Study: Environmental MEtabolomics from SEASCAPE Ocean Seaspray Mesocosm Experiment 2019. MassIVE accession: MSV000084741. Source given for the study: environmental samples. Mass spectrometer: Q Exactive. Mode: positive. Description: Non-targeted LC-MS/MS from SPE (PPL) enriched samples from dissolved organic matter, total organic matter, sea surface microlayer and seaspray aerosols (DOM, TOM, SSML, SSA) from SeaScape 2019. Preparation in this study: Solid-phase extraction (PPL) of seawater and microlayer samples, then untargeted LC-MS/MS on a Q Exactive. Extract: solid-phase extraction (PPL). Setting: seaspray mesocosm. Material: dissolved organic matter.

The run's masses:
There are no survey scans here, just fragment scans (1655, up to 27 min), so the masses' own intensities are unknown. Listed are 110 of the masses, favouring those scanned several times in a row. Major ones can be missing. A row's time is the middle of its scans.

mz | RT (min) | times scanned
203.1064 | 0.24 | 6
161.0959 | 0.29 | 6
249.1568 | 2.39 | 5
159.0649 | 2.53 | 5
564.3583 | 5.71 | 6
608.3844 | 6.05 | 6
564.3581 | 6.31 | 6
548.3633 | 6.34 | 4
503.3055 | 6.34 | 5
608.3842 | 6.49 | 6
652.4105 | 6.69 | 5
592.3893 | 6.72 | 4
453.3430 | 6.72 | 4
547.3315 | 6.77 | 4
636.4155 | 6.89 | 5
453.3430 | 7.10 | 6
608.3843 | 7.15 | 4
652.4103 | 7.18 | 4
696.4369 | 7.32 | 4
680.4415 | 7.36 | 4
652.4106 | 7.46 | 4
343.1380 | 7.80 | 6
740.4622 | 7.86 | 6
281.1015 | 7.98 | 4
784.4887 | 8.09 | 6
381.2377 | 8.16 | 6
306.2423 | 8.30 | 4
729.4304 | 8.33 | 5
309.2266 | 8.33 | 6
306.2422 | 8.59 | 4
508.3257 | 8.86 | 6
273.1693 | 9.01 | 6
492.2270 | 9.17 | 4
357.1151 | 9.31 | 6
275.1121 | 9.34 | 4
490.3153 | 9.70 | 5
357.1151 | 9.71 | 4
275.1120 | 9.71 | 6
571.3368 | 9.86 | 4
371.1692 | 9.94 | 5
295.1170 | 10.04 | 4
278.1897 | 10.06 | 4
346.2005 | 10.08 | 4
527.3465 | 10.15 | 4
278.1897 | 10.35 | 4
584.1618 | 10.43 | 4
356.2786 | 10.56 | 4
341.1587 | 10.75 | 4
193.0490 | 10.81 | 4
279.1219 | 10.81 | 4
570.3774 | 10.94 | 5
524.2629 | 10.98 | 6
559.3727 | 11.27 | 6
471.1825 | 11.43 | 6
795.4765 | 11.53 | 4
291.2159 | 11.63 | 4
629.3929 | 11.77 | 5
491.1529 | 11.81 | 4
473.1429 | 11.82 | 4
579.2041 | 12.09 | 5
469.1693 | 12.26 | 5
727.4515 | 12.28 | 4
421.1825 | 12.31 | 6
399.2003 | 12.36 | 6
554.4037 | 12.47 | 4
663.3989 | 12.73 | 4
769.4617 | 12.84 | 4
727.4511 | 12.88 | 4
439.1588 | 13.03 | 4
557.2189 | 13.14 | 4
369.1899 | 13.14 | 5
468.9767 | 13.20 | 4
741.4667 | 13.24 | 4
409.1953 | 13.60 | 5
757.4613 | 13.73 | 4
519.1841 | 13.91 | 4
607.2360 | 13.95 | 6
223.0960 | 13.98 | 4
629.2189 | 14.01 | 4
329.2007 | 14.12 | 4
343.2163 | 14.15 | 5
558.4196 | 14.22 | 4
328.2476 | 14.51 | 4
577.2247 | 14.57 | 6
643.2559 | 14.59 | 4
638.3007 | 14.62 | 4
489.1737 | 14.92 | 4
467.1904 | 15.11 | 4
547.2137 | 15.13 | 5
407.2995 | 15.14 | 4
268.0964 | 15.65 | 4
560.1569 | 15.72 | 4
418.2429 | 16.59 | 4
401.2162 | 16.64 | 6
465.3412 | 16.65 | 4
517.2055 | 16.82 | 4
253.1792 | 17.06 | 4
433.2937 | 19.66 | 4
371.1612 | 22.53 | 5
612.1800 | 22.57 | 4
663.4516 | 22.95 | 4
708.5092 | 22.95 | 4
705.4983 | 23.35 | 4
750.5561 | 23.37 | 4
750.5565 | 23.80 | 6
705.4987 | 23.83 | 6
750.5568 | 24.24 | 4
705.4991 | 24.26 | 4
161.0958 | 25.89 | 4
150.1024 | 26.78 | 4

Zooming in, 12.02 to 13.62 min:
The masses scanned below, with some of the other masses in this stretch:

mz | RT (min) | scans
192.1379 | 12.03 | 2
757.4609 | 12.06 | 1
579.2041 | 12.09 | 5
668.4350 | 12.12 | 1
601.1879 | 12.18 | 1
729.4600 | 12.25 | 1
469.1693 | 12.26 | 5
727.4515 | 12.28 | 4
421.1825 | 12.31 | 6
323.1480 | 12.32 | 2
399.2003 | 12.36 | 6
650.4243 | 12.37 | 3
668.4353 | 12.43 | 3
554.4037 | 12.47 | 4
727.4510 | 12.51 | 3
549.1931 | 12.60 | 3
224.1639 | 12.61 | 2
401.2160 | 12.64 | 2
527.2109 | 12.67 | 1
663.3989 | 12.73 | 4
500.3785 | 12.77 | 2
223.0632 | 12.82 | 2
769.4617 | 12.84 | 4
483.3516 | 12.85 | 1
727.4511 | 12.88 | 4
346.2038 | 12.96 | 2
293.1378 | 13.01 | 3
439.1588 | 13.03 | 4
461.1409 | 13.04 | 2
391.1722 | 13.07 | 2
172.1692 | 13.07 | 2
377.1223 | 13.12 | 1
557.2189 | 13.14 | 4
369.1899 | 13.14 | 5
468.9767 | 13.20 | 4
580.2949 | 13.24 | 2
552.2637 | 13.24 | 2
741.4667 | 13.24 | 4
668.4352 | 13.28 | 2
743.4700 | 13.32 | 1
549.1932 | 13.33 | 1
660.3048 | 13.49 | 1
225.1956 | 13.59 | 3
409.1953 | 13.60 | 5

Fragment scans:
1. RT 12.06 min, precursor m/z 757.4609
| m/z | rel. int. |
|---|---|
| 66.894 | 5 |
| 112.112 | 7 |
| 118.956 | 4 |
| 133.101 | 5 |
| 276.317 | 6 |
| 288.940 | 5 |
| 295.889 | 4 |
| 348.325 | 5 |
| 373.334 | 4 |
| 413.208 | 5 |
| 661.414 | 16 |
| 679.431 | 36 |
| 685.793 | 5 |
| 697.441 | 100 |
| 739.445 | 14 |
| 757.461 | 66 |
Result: C42H65N2O10+; most likely C42H64N2O10 as [M+H]+. No structure assigned. (p = 0.72).
Possible structures for C42H64N2O10 [M+H]+ (probability):
CNCCNCC1(O)C2OC(=O)C=C2C2C(CC3(O)C2(C)CCC2C3(O)CC3CC(C(C)C4CCCC4)CCC4C(O)CCC2(C=O)C34OC(C)=O)C1O (in silico) 0.05
CNCCNCC1(O)C2OC(=O)C=C2C2C(CC3(OC(C)=O)C2(C)CCC2C3(O)CC3CC(C(C)C4CCCC4)CCC4C(O)CCC2(C=O)C34O)C1O (in silico) 0.03
CNCCNCC1(O)C2OC(=O)C=C2C2C(CC3(O)C2(C)CCC2C3(O)CC3CC(C(C)C4CCCC4)CCC4C(OC(C)=O)CCC2(C=O)C34O)C1O (in silico) 0.03
not listed 0.89
Annotated peaks:
757.461: C42H65N2O10+ (precursor)
697.441: C40H61N2O8+ (loss of C2H4O2)
679.431: C40H59N2O7+ (loss of C2H6O3)
661.414: C37H59NO9+•
348.325: C23H42NO+
133.101: C10H13+
112.112: C7H14N+

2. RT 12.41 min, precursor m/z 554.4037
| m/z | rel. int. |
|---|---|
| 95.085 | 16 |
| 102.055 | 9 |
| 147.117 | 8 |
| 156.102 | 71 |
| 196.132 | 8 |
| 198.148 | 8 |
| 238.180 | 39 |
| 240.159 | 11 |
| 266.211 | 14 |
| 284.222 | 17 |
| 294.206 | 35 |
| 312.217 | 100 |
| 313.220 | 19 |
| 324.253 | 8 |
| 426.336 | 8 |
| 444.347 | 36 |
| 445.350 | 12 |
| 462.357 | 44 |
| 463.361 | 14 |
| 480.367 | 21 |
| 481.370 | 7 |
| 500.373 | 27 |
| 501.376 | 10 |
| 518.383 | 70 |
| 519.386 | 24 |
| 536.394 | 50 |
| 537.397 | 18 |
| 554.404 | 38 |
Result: The ion is C31H56NO7+. (p = 0.91).
Annotated peaks:
554.404: C31H56NO7+ (precursor)
536.394: C31H54NO6+ (loss of H2O)
518.383: C31H52NO5+ (loss of 2 H2O)
500.373: C31H50NO4+ (loss of 3 H2O)
480.367: C28H50NO5+ (loss of C3H6O2)
462.357: C28H48NO4+ (loss of C3H8O3)
444.347: C28H46NO3+
426.336: C28H44NO2+
324.253: C19H34NO3+
312.217: C17H30NO4+
294.206: C17H28NO3+
284.222: C16H30NO3+
266.211: C16H28NO2+
240.159: C13H22NO3+
238.180: C14H24NO2+
198.148: C11H20NO2+
196.132: C11H18NO2+
156.102: C8H14NO2+
147.117: C11H15+
102.055: C4H8NO2+
95.085: C7H11+

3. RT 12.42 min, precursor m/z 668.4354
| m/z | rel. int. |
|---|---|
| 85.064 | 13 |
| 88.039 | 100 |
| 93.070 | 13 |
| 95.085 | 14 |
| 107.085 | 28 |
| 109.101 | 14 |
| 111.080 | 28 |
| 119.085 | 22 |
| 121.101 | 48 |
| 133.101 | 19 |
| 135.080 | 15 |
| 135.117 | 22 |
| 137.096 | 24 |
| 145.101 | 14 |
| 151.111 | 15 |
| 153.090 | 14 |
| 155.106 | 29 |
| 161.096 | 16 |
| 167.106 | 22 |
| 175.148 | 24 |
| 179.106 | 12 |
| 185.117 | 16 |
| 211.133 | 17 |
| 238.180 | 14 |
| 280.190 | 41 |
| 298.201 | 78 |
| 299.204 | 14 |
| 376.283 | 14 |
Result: Tentative composition C36H62NO10+. (p = 0.85).
Annotated peaks:
376.283: C23H38NO3+
298.201: C16H28NO4+
280.190: C16H26NO3+
238.180: C14H24NO2+
211.133: C12H19O3+
185.117: C10H17O3+
179.106: C11H15O2+
175.148: C13H19+
167.106: C10H15O2+
161.096: C11H13O+
155.106: C9H15O2+
153.090: C9H13O2+
151.111: C10H15O+
145.101: C11H13+
137.096: C9H13O+
135.117: C10H15+
135.080: C9H11O+
133.101: C10H13+
121.101: C9H13+
119.085: C9H11+
111.080: C7H11O+
109.101: C8H13+
107.085: C8H11+
95.085: C7H11+
93.070: C7H9+
88.039: C3H6NO2+
85.064: C5H9O+

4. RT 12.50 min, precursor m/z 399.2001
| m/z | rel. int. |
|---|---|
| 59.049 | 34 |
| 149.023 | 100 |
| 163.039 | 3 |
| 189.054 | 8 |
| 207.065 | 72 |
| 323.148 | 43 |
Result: C20H31O8+; most likely C20H30O8 as [M+H]+. No structure assigned. (p = 0.92). Likely class: Benzene and substituted derivatives.
Possible structures for C20H30O8 [M+H]+ (probability):
bis[2-(2-hydroxypropoxy)propyl] benzene-1,4-dicarboxylate, CC(O)COC(C)COC(=O)c1ccc(C(=O)OCC(C)OCC(C)O)cc1 0.21
CC(O)COCC(C)OC(=O)c1ccc(C(=O)OC(C)COCC(C)O)cc1 0.08
bis[3-(3-hydroxypropoxy)propyl] benzene-1,4-dicarboxylate, O=C(OCCCOCCCO)c1ccc(C(=O)OCCCOCCCO)cc1 0.06
bis[3-(3-hydroxypropoxy)propyl] benzene-1,3-dicarboxylate, O=C(OCCCOCCCO)c1cccc(C(=O)OCCCOCCCO)c1 0.05
not listed 0.60
Annotated peaks:
323.148: C17H23O6+ (loss of C3H8O2)
207.065: C11H11O4+
189.054: C11H9O3+
149.023: C8H5O3+
59.049: C3H7O+

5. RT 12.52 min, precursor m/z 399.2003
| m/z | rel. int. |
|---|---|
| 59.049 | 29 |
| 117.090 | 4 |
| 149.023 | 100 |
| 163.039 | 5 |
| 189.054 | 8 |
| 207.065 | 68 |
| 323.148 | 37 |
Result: C20H31O8+; most likely C20H30O8 as [M+H]+. No structure assigned. (p = 0.92). Likely class: Benzene and substituted derivatives.
Possible structures for C20H30O8 [M+H]+ (probability):
bis[2-(2-hydroxypropoxy)propyl] benzene-1,4-dicarboxylate, CC(O)COC(C)COC(=O)c1ccc(C(=O)OCC(C)OCC(C)O)cc1 0.21
CC(O)COCC(C)OC(=O)c1ccc(C(=O)OC(C)COCC(C)O)cc1 0.08
bis[3-(3-hydroxypropoxy)propyl] benzene-1,4-dicarboxylate, O=C(OCCCOCCCO)c1ccc(C(=O)OCCCOCCCO)cc1 0.06
bis[3-(3-hydroxypropoxy)propyl] benzene-1,3-dicarboxylate, O=C(OCCCOCCCO)c1cccc(C(=O)OCCCOCCCO)c1 0.05
not listed 0.60
Annotated peaks:
323.148: C17H23O6+ (loss of C3H8O2)
207.065: C11H11O4+
189.054: C11H9O3+
163.039: C9H7O3+
149.023: C8H5O3+
117.090: C6H13O2+
59.049: C3H7O+

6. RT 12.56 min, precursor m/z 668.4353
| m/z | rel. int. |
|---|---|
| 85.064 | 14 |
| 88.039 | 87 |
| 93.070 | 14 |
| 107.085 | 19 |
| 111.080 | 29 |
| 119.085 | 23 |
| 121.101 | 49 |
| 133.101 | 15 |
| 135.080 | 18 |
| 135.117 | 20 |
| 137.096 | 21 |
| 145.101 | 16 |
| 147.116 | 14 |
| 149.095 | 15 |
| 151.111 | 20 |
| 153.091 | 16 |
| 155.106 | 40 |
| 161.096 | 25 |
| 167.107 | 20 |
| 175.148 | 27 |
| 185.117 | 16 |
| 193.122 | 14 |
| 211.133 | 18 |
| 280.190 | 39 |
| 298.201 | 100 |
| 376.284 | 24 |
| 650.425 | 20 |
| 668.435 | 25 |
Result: Tentative composition C36H62NO10+. (p = 0.85).
Annotated peaks:
668.435: C36H62NO10+ (precursor)
650.425: C36H60NO9+ (loss of H2O)
376.284: C23H38NO3+
298.201: C16H28NO4+
280.190: C16H26NO3+
211.133: C12H19O3+
193.122: C12H17O2+
185.117: C10H17O3+
175.148: C13H19+
167.107: C10H15O2+
161.096: C11H13O+
155.106: C9H15O2+
153.091: C9H13O2+
151.111: C10H15O+
149.095: C10H13O+
147.116: C11H15+
145.101: C11H13+
137.096: C9H13O+
135.117: C10H15+
135.080: C9H11O+
133.101: C10H13+
121.101: C9H13+
119.085: C9H11+
111.080: C7H11O+
107.085: C8H11+
93.070: C7H9+
88.039: C3H6NO2+
85.064: C5H9O+

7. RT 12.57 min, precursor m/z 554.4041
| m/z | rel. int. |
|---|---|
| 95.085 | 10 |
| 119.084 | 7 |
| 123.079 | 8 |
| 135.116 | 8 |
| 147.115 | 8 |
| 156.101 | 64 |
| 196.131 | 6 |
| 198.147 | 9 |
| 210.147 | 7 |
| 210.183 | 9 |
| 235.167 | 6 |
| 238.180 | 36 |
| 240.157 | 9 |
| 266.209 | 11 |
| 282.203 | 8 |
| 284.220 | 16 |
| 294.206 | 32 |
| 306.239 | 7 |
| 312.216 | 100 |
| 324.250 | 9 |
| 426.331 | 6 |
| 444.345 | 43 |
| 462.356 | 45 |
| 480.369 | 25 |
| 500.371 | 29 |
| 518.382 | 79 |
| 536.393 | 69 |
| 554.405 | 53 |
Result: The ion is C31H56NO7+. (p = 0.91).
Annotated peaks:
554.405: C31H56NO7+ (precursor)
536.393: C31H54NO6+ (loss of H2O)
518.382: C31H52NO5+ (loss of 2 H2O)
500.371: C31H50NO4+ (loss of 3 H2O)
462.356: C28H48NO4+ (loss of C3H8O3)
444.345: C28H46NO3+
312.216: C17H30NO4+
294.206: C17H28NO3+
284.220: C16H30NO3+
238.180: C14H24NO2+
156.101: C8H14NO2+
135.116: C10H15+
123.079: C8H11O+
119.084: C9H11+
95.085: C7H11+

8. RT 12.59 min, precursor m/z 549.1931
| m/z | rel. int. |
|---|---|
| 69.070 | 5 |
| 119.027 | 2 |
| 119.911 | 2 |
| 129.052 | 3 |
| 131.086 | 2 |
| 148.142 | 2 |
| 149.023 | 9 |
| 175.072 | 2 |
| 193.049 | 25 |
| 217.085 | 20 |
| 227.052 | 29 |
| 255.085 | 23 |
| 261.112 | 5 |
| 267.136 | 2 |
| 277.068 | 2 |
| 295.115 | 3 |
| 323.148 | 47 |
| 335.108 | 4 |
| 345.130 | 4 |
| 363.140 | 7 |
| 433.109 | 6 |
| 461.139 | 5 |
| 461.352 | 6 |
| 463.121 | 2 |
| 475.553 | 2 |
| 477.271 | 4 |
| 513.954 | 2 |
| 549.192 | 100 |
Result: C25H34NaO12+; most likely C25H34O12 as [M+Na]+. No structure assigned. (p = 0.91).
Annotated peaks:
549.192: C25H34NaO12+ (precursor)
461.139: C21H26NaO10+ (loss of C4H8O2)
433.109: C19H22NaO10+
363.140: C17H24NaO7+
345.130: C17H22NaO6+
335.108: C15H20NaO7+
323.148: C17H23O6+
295.115: C13H20NaO6+
261.112: C15H17O4+
255.085: C12H15O6+
227.052: C8H12NaO6+
217.085: C13H13O3+
193.049: C10H9O4+
149.023: C8H5O3+
131.086: C10H11+
129.052: C4H10NaO3+
69.070: C5H9+

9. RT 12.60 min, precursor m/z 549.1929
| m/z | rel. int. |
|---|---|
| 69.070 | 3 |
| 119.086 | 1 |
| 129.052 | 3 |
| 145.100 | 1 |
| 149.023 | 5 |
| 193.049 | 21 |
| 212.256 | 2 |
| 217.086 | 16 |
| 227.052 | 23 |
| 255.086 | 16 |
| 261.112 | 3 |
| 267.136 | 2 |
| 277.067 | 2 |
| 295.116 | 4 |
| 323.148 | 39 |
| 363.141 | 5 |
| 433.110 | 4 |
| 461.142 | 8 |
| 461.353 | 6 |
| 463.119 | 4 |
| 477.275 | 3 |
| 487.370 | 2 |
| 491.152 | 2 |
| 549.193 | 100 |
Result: C25H34NaO12+; most likely C25H34O12 as [M+Na]+. No structure assigned. (p = 0.91).
Annotated peaks:
549.193: C25H34NaO12+ (precursor)
463.119: C20H24NaO11+ (loss of C5H10O)
433.110: C19H22NaO10+
363.141: C17H24NaO7+
323.148: C17H23O6+
295.116: C15H19O6+
277.067: C12H14NaO6+
267.136: C18H19O2+
261.112: C15H17O4+
255.086: C12H15O6+
227.052: C8H12NaO6+
217.086: C13H13O3+
193.049: C10H9O4+
149.023: C8H5O3+
129.052: C4H10NaO3+
69.070: C5H9+

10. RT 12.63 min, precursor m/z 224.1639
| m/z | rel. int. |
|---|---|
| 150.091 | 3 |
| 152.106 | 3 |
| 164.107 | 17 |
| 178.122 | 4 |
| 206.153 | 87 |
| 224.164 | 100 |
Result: C13H22NO2+; most likely C13H21NO2 as [M+H]+. No structure assigned. (p = 0.86).
Annotated peaks:
224.164: C13H22NO2+ (precursor)
206.153: C13H20NO+ (loss of H2O)
178.122: C11H16NO+ (loss of C2H6O)
164.107: C10H14NO+ (loss of C3H8O)

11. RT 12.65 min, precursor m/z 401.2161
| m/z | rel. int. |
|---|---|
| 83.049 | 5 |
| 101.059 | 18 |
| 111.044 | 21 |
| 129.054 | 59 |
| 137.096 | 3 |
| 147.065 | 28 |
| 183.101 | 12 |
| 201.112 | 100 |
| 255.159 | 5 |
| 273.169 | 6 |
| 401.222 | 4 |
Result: The ion is C20H33O8+. (p = 1.00).
Annotated peaks:
273.169: C14H25O5+
255.159: C14H23O4+
201.112: C10H17O4+
183.101: C10H15O3+
147.065: C6H11O4+
129.054: C6H9O3+
111.044: C6H7O2+
101.059: C5H9O2+
83.049: C5H7O+

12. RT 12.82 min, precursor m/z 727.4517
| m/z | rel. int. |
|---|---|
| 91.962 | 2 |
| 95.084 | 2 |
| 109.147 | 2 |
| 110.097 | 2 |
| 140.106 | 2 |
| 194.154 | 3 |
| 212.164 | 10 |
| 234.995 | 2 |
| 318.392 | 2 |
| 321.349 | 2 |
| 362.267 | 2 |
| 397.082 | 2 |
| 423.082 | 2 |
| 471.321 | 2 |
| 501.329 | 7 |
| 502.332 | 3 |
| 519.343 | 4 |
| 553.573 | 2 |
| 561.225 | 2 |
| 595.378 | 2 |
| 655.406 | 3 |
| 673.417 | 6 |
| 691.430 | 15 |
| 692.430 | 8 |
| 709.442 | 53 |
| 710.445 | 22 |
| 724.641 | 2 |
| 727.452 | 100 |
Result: C41H63N2O9+; most likely C41H62N2O9 as [M+H]+. No structure assigned. (p = 0.74).
Annotated peaks:
727.452: C41H63N2O9+ (precursor)
709.442: C41H61N2O8+ (loss of H2O)
691.430: C41H59N2O7+ (loss of 2 H2O)
519.343: C29H47N2O6+
362.267: C22H36NO3+
212.164: C12H22NO2+
194.154: C12H20NO+

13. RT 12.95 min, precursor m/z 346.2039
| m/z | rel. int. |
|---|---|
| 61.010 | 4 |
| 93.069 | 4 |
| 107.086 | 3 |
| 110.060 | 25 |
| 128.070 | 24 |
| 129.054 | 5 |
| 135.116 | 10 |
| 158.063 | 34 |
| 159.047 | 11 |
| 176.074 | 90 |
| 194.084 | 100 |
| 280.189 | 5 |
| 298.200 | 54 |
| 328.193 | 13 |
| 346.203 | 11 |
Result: Tentative composition C17H32NO4S+. (p = 0.87).
Annotated peaks:
346.203: C17H32NO4S+ (precursor)
328.193: C17H30NO3S+ (loss of H2O)
298.200: C16H28NO4+ (loss of CH4S)
280.189: C16H26NO3+
194.084: C7H16NO3S+
176.074: C7H14NO2S+
159.047: C7H11O2S+
158.063: C7H12NOS+
135.116: C10H15+
129.054: C6H9O3+
128.070: C6H10NO2+
110.060: C6H8NO+

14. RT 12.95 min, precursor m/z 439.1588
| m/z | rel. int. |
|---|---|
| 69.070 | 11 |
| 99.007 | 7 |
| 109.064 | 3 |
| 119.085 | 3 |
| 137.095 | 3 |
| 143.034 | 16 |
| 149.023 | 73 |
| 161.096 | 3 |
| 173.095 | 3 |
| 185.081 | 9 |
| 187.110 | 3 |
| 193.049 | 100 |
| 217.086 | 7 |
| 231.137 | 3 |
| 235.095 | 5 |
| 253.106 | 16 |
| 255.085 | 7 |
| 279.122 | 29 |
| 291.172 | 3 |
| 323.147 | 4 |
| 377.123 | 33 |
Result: The ion is C21H27O10+. (p = 0.99).
Annotated peaks:
377.123: C19H21O8+ (loss of C2H6O2)
279.122: C15H19O5+
255.085: C12H15O6+
253.106: C13H17O5+
235.095: C13H15O4+
217.086: C13H13O3+
193.049: C10H9O4+
185.081: C9H13O4+
149.023: C8H5O3+
143.034: C6H7O4+
99.007: C4H3O3+
69.070: C5H9+

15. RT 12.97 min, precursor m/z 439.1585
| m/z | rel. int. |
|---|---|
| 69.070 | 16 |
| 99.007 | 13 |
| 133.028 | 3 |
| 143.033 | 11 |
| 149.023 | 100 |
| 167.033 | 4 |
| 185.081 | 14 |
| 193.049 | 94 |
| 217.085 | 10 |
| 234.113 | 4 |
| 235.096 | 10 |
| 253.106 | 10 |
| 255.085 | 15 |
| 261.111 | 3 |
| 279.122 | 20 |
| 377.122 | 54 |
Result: The ion is C21H27O10+. (p = 0.97).
Annotated peaks:
377.122: C19H21O8+ (loss of C2H6O2)
279.122: C15H19O5+
255.085: C12H15O6+
253.106: C13H17O5+
235.096: C13H15O4+
217.085: C13H13O3+
193.049: C10H9O4+
185.081: C9H13O4+
149.023: C8H5O3+
143.033: C6H7O4+
99.007: C4H3O3+
69.070: C5H9+

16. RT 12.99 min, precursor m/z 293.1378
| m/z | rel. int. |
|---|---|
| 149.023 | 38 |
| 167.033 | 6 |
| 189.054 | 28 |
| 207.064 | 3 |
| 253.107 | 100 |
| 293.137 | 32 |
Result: Tentative composition C16H21O5+. (p = 0.78).
Annotated peaks:
293.137: C16H21O5+ (precursor)
253.107: C13H17O5+ (loss of C3H4)
189.054: C11H9O3+
167.033: C8H7O4+
149.023: C8H5O3+

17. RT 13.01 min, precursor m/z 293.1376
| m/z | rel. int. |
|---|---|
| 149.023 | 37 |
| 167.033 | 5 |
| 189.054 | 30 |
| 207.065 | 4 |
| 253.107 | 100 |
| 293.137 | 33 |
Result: Tentative composition C16H21O5+. (p = 0.78).
Annotated peaks:
293.137: C16H21O5+ (precursor)
253.107: C13H17O5+ (loss of C3H4)
189.054: C11H9O3+
167.033: C8H7O4+
149.023: C8H5O3+

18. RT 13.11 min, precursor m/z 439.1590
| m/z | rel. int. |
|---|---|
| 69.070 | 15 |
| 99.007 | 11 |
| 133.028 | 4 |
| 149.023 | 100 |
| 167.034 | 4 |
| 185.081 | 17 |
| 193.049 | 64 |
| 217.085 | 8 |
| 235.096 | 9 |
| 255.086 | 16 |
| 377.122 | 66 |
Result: The ion is C21H27O10+. (p = 0.97).
Annotated peaks:
377.122: C19H21O8+ (loss of C2H6O2)
255.086: C12H15O6+
235.096: C13H15O4+
217.085: C13H13O3+
193.049: C10H9O4+
185.081: C9H13O4+
167.034: C8H7O4+
149.023: C8H5O3+
133.028: C8H5O2+
99.007: C4H3O3+
69.070: C5H9+

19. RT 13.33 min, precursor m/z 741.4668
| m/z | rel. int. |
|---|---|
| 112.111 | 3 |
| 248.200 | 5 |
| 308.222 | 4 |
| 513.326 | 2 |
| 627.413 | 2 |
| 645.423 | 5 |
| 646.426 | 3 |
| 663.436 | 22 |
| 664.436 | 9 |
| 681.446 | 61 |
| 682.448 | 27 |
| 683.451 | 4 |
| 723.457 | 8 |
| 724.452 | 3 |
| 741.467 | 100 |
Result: Mass differences fit H2O to 723.457, C2H4O2 to 681.446.

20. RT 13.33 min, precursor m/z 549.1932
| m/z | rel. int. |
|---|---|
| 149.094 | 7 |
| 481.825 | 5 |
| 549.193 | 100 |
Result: The ion is C25H34NaO12+. This scan alone may not settle the call.

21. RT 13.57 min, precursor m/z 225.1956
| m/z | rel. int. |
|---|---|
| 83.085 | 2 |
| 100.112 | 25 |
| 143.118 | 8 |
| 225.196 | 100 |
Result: Dicyclohexylurea, O=C(NC1CCCCC1)NC1CCCCC1; C13H24N2O, [M+H]+. No standard was run. (p = 0.98). Likely class: Organic carbonic acids and derivatives.
Possible structures for C13H24N2O [M+H]+ (probability):
Dicyclohexylurea, O=C(NC1CCCCC1)NC1CCCCC1 0.98
not listed 0.02
Annotated peaks:
225.196: C13H25N2O+ (precursor)
143.118: C7H15N2O+ from *NC(=O)NC1CCCCC1
100.112: C6H14N+ from *NC1CCCCC1
83.085: C6H11+ from *C1CCCCC1

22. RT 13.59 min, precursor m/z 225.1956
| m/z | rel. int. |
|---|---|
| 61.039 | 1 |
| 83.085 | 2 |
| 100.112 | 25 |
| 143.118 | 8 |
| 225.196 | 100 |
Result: Dicyclohexylurea, O=C(NC1CCCCC1)NC1CCCCC1; C13H24N2O, [M+H]+. No standard was run. (p = 0.98).
Possible structures for C13H24N2O [M+H]+ (probability):
Dicyclohexylurea, O=C(NC1CCCCC1)NC1CCCCC1 0.98
not listed 0.02
Annotated peaks:
225.196: C13H25N2O+ (precursor)
143.118: C7H15N2O+ from *NC(=O)NC1CCCCC1
100.112: C6H14N+ from *NC1CCCCC1
83.085: C6H11+ from *C1CCCCC1

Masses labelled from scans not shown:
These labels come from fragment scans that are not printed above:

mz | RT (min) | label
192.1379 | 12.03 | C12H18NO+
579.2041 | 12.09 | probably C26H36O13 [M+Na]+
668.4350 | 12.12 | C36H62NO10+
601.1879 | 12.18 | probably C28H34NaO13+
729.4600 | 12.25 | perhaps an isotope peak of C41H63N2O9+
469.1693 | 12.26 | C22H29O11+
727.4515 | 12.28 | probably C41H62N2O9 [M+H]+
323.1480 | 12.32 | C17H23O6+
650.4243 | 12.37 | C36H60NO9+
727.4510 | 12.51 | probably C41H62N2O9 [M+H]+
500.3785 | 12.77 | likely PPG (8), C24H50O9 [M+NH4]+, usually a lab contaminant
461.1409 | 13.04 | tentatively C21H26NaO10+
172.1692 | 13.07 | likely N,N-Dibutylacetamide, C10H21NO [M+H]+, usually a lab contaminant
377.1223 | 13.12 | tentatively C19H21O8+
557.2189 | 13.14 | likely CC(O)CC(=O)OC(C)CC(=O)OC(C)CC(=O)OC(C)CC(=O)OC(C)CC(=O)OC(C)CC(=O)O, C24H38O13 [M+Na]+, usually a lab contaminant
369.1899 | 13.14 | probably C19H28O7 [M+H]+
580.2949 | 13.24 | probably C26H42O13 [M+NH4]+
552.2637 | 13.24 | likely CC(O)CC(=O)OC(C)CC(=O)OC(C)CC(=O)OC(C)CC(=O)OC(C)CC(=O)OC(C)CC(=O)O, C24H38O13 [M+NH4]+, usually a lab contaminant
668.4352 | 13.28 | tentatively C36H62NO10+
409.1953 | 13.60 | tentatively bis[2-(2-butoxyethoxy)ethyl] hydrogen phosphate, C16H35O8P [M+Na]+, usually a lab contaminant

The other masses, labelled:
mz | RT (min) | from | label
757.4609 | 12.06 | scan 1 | probably C42H64N2O10 [M+H]+
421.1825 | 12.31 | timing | probably [M+Na]+ of the molecule that gives 399.2003 (C20H30O8)
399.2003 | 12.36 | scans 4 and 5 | probably C20H30O8 [M+H]+
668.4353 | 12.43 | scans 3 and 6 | tentatively C36H62NO10+
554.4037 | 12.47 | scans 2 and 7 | C31H56NO7+
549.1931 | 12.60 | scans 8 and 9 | probably C25H34O12 [M+Na]+
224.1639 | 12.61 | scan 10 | probably C13H21NO2 [M+H]+
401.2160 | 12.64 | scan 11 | C20H33O8+
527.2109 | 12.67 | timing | probably [M+H]+ of the molecule that gives 549.1931 (C25H34O12)
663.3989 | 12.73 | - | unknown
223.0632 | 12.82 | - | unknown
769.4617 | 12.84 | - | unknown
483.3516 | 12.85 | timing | probably [M+H]+ of the molecule that gives 500.3785 (likely PPG (8)), usually a lab contaminant
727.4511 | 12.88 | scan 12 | probably C41H62N2O9 [M+H]+
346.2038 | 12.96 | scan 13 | tentatively C17H32NO4S+
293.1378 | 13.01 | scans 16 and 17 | tentatively C16H21O5+
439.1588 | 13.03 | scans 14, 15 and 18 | C21H27O10+
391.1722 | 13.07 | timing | probably [M+Na]+ of the molecule that gives 369.1899 (C19H28O7)
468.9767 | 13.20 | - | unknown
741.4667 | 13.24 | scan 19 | unknown
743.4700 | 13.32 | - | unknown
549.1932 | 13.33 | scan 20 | probably C25H34NaO12+
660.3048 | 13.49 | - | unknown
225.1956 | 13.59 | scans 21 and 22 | Dicyclohexylurea, C13H24N2O [M+H]+, usually a lab contaminant

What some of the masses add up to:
- At 12.36 min, 2 masses probably come from one molecule, C20H30O8: 399.2003 [M+H]+ and 421.1825 [M+Na]+.
- At 12.60 min, 2 masses probably come from one molecule, C25H34O12: 549.1931 [M+Na]+ and 527.2109 [M+H]+.
- At 12.77 min, 2 masses probably come from one molecule, likely PPG (8) (C24H50O9), usually a lab contaminant: 500.3785 [M+NH4]+ and 483.3516 [M+H]+.
- At 13.14 min, 2 masses probably come from one molecule, C19H28O7: 369.1899 [M+H]+ and 391.1722 [M+Na]+.